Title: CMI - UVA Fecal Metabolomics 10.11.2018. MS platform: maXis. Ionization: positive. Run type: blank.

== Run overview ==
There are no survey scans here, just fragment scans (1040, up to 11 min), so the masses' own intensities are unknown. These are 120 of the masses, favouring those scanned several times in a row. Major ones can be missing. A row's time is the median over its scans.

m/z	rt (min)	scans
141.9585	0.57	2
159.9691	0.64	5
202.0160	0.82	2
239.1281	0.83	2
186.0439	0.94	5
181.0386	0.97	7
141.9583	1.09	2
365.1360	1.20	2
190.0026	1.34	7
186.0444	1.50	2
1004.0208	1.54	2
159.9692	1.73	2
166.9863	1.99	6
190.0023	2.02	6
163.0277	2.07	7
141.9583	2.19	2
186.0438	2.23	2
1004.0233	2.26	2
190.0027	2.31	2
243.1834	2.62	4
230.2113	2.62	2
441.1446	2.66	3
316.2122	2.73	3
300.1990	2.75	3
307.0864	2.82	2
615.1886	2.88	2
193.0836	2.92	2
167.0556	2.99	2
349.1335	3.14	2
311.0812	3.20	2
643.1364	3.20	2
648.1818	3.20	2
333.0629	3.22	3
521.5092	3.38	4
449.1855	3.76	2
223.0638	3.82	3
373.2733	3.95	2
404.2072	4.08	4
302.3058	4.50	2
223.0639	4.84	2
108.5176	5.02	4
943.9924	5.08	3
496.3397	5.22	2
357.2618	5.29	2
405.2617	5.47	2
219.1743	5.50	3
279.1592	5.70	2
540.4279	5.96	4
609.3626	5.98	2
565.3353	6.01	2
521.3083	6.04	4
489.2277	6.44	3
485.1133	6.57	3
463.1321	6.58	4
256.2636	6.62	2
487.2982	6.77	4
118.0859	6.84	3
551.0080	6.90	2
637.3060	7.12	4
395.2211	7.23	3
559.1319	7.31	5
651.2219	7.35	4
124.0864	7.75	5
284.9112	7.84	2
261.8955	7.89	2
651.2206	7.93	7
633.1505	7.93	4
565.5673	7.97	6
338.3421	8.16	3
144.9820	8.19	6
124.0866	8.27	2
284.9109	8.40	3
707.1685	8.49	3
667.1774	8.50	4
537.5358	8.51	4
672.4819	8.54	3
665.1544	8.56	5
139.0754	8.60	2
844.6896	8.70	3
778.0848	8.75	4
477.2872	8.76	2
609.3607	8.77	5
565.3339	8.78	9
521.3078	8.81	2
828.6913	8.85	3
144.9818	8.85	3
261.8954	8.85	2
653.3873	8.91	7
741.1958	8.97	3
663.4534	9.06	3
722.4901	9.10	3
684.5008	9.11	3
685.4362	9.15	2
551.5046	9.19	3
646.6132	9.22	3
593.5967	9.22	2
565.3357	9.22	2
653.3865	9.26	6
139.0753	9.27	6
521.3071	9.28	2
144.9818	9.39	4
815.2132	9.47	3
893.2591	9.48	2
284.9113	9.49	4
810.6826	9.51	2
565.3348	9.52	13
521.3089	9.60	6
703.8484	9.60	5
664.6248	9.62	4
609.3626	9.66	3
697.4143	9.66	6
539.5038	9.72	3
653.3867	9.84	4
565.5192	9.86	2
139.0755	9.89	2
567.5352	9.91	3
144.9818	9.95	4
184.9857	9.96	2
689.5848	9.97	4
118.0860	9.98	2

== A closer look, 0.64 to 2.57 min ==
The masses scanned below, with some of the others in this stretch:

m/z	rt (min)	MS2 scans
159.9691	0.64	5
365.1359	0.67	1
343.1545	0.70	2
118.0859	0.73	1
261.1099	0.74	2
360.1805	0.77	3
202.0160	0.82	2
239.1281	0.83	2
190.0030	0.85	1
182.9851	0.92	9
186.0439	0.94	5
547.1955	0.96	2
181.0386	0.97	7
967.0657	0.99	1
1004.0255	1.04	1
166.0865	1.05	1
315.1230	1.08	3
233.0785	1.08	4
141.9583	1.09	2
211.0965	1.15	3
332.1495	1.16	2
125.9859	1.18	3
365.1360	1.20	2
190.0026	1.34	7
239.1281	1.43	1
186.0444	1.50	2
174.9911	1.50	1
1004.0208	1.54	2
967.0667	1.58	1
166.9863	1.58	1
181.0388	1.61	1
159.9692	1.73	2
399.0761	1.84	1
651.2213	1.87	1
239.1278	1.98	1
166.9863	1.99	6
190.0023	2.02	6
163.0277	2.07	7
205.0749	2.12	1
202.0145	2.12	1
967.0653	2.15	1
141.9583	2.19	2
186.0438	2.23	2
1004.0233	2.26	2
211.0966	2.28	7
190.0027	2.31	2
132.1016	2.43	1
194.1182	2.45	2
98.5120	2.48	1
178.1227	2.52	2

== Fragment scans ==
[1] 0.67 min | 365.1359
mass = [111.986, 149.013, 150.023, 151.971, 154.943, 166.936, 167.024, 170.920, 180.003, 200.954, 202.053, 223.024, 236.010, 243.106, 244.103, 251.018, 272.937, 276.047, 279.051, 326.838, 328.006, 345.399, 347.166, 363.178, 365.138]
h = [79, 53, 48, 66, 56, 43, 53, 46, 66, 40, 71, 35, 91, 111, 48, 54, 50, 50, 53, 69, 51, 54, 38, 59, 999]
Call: Best ion formula, uncertain: C20H22NaO5+. This scan alone may not settle the call.

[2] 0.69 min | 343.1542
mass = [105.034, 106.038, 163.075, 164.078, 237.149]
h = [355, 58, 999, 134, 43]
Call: Tentatively Di(propylene glycol) dibenzoate, CC(COCC(C)OC(=O)c1ccccc1)OC(=O)c1ccccc1 or a related isomer (C20H22O5, [M+H]+). This scan alone may not settle the call.
Peaks:
- m/z 105.034 C7H5O+
- m/z 163.075 C10H11O2+
Ranked candidates for C20H22O5 [M+H]+:
- Di(propylene glycol) dibenzoate, CC(COCC(C)OC(=O)c1ccccc1)OC(=O)c1ccccc1 (0.39)
- 3-(2-benzoyloxypropoxy)propyl benzoate, CC(COCCCOC(=O)c1ccccc1)OC(=O)c1ccccc1 (0.08)
- 2-(2-benzoyloxypropoxy)propyl benzoate, CC(COC(=O)c1ccccc1)OCC(C)OC(=O)c1ccccc1 (0.06)
- not listed (0.47)

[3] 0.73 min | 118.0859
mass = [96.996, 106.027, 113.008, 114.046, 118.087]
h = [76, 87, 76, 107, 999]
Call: Best ion formula, uncertain: C5H12NO2+. This scan alone may not settle the call.

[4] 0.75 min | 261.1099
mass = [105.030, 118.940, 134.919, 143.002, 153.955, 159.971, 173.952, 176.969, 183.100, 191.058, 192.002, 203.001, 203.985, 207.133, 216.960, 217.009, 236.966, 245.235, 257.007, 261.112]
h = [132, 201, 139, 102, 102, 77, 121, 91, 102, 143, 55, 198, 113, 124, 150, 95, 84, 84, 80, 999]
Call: Best ion formula, uncertain: C13H18NaO4+. Another ion of the same compound would help confirm this. Much of the strong signal is not assigned to this ion.

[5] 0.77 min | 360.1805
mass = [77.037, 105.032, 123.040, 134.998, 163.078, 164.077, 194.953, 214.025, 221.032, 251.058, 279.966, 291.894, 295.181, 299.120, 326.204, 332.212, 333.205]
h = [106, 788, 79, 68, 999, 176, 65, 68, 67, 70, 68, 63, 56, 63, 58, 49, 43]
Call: The ion is C20H26NO5+. This scan alone may not settle the call. Much of the strong signal is not assigned to this ion.

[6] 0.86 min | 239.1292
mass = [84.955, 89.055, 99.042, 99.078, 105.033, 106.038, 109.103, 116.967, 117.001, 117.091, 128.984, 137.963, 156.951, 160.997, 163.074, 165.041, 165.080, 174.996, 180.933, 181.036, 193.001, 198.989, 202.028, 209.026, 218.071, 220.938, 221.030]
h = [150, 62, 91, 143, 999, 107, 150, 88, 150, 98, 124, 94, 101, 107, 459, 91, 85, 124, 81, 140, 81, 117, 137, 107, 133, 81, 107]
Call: The ion is C13H19O4+. This scan alone may not settle the call. Much of the strong signal is not assigned to this ion.

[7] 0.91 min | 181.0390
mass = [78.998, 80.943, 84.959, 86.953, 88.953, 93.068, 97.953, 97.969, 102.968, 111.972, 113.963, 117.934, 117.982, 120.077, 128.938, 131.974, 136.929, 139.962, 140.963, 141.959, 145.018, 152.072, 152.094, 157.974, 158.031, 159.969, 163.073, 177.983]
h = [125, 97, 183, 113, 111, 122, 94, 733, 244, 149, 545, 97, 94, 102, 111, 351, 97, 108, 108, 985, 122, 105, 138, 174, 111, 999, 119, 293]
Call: Reads as inorganic or metal-containing ion.

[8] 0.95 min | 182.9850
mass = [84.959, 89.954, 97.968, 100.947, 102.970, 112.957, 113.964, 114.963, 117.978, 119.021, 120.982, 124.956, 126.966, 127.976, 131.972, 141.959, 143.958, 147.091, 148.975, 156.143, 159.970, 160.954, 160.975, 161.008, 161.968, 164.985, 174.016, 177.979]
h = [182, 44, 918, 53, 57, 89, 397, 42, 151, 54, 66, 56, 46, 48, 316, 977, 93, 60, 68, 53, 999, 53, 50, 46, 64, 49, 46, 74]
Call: Reads as inorganic or metal-containing ion.

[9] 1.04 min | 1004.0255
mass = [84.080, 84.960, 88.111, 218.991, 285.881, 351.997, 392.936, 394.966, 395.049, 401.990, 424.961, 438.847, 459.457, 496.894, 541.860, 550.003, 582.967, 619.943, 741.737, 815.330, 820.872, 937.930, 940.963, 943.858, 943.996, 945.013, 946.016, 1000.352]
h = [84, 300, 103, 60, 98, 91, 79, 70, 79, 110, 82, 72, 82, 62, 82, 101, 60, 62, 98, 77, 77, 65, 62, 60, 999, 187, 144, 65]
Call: By mass alone: 88.111 C5H14N+, 84.080 C5H10N+.

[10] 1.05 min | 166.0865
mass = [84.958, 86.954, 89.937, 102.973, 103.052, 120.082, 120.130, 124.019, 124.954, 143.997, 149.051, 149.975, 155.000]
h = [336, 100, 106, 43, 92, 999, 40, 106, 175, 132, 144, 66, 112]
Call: Likely formula C9H11NO2 ([M+H]+, ion C9H12NO2+).

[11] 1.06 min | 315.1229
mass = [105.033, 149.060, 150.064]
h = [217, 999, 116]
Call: Likely Diethylene glycol dibenzoate, O=C(OCCOCCOC(=O)c1ccccc1)c1ccccc1 (C18H18O5, [M+H]+).
Peaks:
- m/z 105.033 C7H5O+ benzoyl
- m/z 149.060 C9H9O2+ (*CCOC(=O)c1ccccc1)
Ranked candidates for C18H18O5 [M+H]+:
- Diethylene glycol dibenzoate, O=C(OCCOCCOC(=O)c1ccccc1)c1ccccc1 (0.84)
- not listed (0.16)

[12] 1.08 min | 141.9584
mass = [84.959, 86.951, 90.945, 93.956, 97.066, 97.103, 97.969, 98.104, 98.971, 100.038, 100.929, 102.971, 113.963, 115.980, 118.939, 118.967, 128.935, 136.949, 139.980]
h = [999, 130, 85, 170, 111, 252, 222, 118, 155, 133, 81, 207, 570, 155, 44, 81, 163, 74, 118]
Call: Reads as inorganic or metal-containing ion. This scan alone may not settle the call.

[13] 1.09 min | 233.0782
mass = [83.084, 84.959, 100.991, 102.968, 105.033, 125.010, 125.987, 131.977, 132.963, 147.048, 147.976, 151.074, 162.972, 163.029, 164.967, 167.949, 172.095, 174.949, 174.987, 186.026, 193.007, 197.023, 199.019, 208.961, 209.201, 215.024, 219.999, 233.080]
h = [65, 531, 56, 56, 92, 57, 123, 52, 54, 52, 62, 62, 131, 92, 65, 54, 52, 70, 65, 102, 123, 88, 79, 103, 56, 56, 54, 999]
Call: The ion is C11H14NaO4+. Another ion of the same compound would help confirm this. Much of the strong signal is not assigned to this ion.

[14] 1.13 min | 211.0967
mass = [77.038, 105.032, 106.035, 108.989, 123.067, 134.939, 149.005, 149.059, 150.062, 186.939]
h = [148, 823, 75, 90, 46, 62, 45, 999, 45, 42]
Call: Likely 2-(2-Hydroxyethoxy)ethyl benzoate, O=C(OCCOCCO)c1ccccc1 (C11H14O4, [M+H]+). This scan alone may not settle the call.
Peaks:
- m/z 77.038 C6H5+ phenyl
- m/z 149.059 C9H9O2+ (*CCOC(=O)c1ccccc1)
Ranked candidates for C11H14O4 [M+H]+:
- 2-(2-Hydroxyethoxy)ethyl benzoate, O=C(OCCOCCO)c1ccccc1 (0.77)
- not listed (0.23)

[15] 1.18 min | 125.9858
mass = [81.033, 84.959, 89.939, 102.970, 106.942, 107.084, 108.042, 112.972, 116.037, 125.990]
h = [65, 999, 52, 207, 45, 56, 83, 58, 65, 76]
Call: Likely calcium adduct ion: CaC3H4NO2+.

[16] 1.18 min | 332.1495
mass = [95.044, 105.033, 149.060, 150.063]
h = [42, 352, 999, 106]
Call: Best structure, with high confidence: Diethylene glycol dibenzoate, O=C(OCCOCCOC(=O)c1ccccc1)c1ccccc1 (C18H18O5, [M+NH4]+). This scan alone may not settle the call.
Peaks:
- m/z 105.033 C7H5O+ benzoyl
- m/z 149.060 C9H9O2+ (*CCOC(=O)c1ccccc1)
Ranked candidates for C18H18O5 [M+NH4]+:
- Diethylene glycol dibenzoate, O=C(OCCOCCOC(=O)c1ccccc1)c1ccccc1 (0.91)
- not listed (0.09)

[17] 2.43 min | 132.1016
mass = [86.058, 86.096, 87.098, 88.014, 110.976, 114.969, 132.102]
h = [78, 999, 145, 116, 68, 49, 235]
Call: Likely formula C6H13NO2 ([M+H]+, ion C6H14NO2+). Likely class: Carboxylic acids and derivatives. This scan alone may not settle the call.
Peaks:
- m/z 86.096 C5H12N+
- m/z 132.102 C6H14NO2+ precursor
Ranked candidates for C6H13NO2 [M+H]+:
- Leucine, CC(C)CC(N)C(=O)O (0.26)
- Isoleucine, CCC(C)C(N)C(=O)O (0.04)
- not listed (0.70)

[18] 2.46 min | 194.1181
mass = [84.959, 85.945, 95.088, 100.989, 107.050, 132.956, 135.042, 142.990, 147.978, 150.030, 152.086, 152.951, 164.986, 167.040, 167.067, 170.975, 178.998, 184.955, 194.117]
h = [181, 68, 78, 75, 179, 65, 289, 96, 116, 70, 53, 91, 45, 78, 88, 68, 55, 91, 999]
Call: Best ion formula, uncertain: C11H16NO2+.

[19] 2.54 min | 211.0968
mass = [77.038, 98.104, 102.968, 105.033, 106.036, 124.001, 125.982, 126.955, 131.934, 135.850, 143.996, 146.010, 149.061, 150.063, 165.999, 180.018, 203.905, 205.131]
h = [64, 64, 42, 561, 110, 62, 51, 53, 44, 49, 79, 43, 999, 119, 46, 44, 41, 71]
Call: Likely formula C11H14O4 ([M+H]+, ion C11H15O4+). This scan alone may not settle the call.
Peaks:
- m/z 77.038 C6H5+
- m/z 105.033 C7H5O+
- m/z 149.061 C9H9O2+
Ranked candidates for C11H14O4 [M+H]+:
- 2-(2-Hydroxyethoxy)ethyl benzoate, O=C(OCCOCCO)c1ccccc1 (0.35)
- 2-(methoxymethoxy)ethyl benzoate, COCOCCOC(=O)c1ccccc1 (0.20)
- not listed (0.45)

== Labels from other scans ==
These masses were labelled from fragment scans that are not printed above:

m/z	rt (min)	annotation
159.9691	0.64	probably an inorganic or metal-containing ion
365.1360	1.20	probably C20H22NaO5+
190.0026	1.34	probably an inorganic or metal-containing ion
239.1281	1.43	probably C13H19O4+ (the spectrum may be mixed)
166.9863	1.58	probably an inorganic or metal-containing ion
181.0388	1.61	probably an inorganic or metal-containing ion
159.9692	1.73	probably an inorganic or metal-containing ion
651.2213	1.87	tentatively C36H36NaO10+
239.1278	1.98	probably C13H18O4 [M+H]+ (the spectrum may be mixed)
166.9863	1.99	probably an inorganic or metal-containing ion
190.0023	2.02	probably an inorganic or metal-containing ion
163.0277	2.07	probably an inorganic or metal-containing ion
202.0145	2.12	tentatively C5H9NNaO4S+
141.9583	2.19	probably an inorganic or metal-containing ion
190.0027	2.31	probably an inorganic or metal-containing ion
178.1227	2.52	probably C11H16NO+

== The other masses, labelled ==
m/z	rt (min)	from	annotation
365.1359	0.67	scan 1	tentatively C20H22NaO5+
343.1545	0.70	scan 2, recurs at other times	tentatively Di(propylene glycol) dibenzoate or an isomer, C20H22O5 [M+H]+, usually a lab contaminant (perhaps background, or a peak's tail)
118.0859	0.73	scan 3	tentatively C5H12NO2+
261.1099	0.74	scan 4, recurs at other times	tentatively C13H18NaO4+ (the spectrum may be mixed) (perhaps background, or a peak's tail)
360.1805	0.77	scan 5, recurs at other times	probably C20H26NO5+ (the spectrum may be mixed) (perhaps background, or a peak's tail)
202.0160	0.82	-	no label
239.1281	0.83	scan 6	probably C13H19O4+ (the spectrum may be mixed)
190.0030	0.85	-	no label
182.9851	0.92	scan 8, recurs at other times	probably an inorganic or metal-containing ion (perhaps background, or a peak's tail)
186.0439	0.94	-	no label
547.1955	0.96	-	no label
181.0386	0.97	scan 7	probably an inorganic or metal-containing ion
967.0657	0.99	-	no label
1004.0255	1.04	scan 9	no label
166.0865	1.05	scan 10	probably C9H11NO2 [M+H]+
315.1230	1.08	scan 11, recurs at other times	likely Diethylene glycol dibenzoate, C18H18O5 [M+H]+, usually a lab contaminant (perhaps background, or a peak's tail)
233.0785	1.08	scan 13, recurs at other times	probably C11H14NaO4+ (the spectrum may be mixed) (perhaps background, or a peak's tail)
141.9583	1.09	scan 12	probably an inorganic or metal-containing ion
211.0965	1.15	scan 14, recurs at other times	likely 2-(2-Hydroxyethoxy)ethyl benzoate, C11H14O4 [M+H]+, usually a lab contaminant (perhaps background, or a peak's tail)
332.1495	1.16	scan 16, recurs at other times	likely Diethylene glycol dibenzoate, C18H18O5 [M+NH4]+, usually a lab contaminant (perhaps background, or a peak's tail)
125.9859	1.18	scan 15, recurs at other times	probably a calcium adduct ion (perhaps background, or a peak's tail)
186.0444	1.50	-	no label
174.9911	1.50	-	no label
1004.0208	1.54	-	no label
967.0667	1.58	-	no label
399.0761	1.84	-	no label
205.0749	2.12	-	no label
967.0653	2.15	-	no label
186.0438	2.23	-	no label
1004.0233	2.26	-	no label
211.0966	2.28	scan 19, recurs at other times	probably C11H14O4 [M+H]+ (perhaps background, or a peak's tail)
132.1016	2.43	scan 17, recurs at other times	probably C6H13NO2 [M+H]+ (perhaps background, or a peak's tail)
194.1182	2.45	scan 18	tentatively C11H16NO2+
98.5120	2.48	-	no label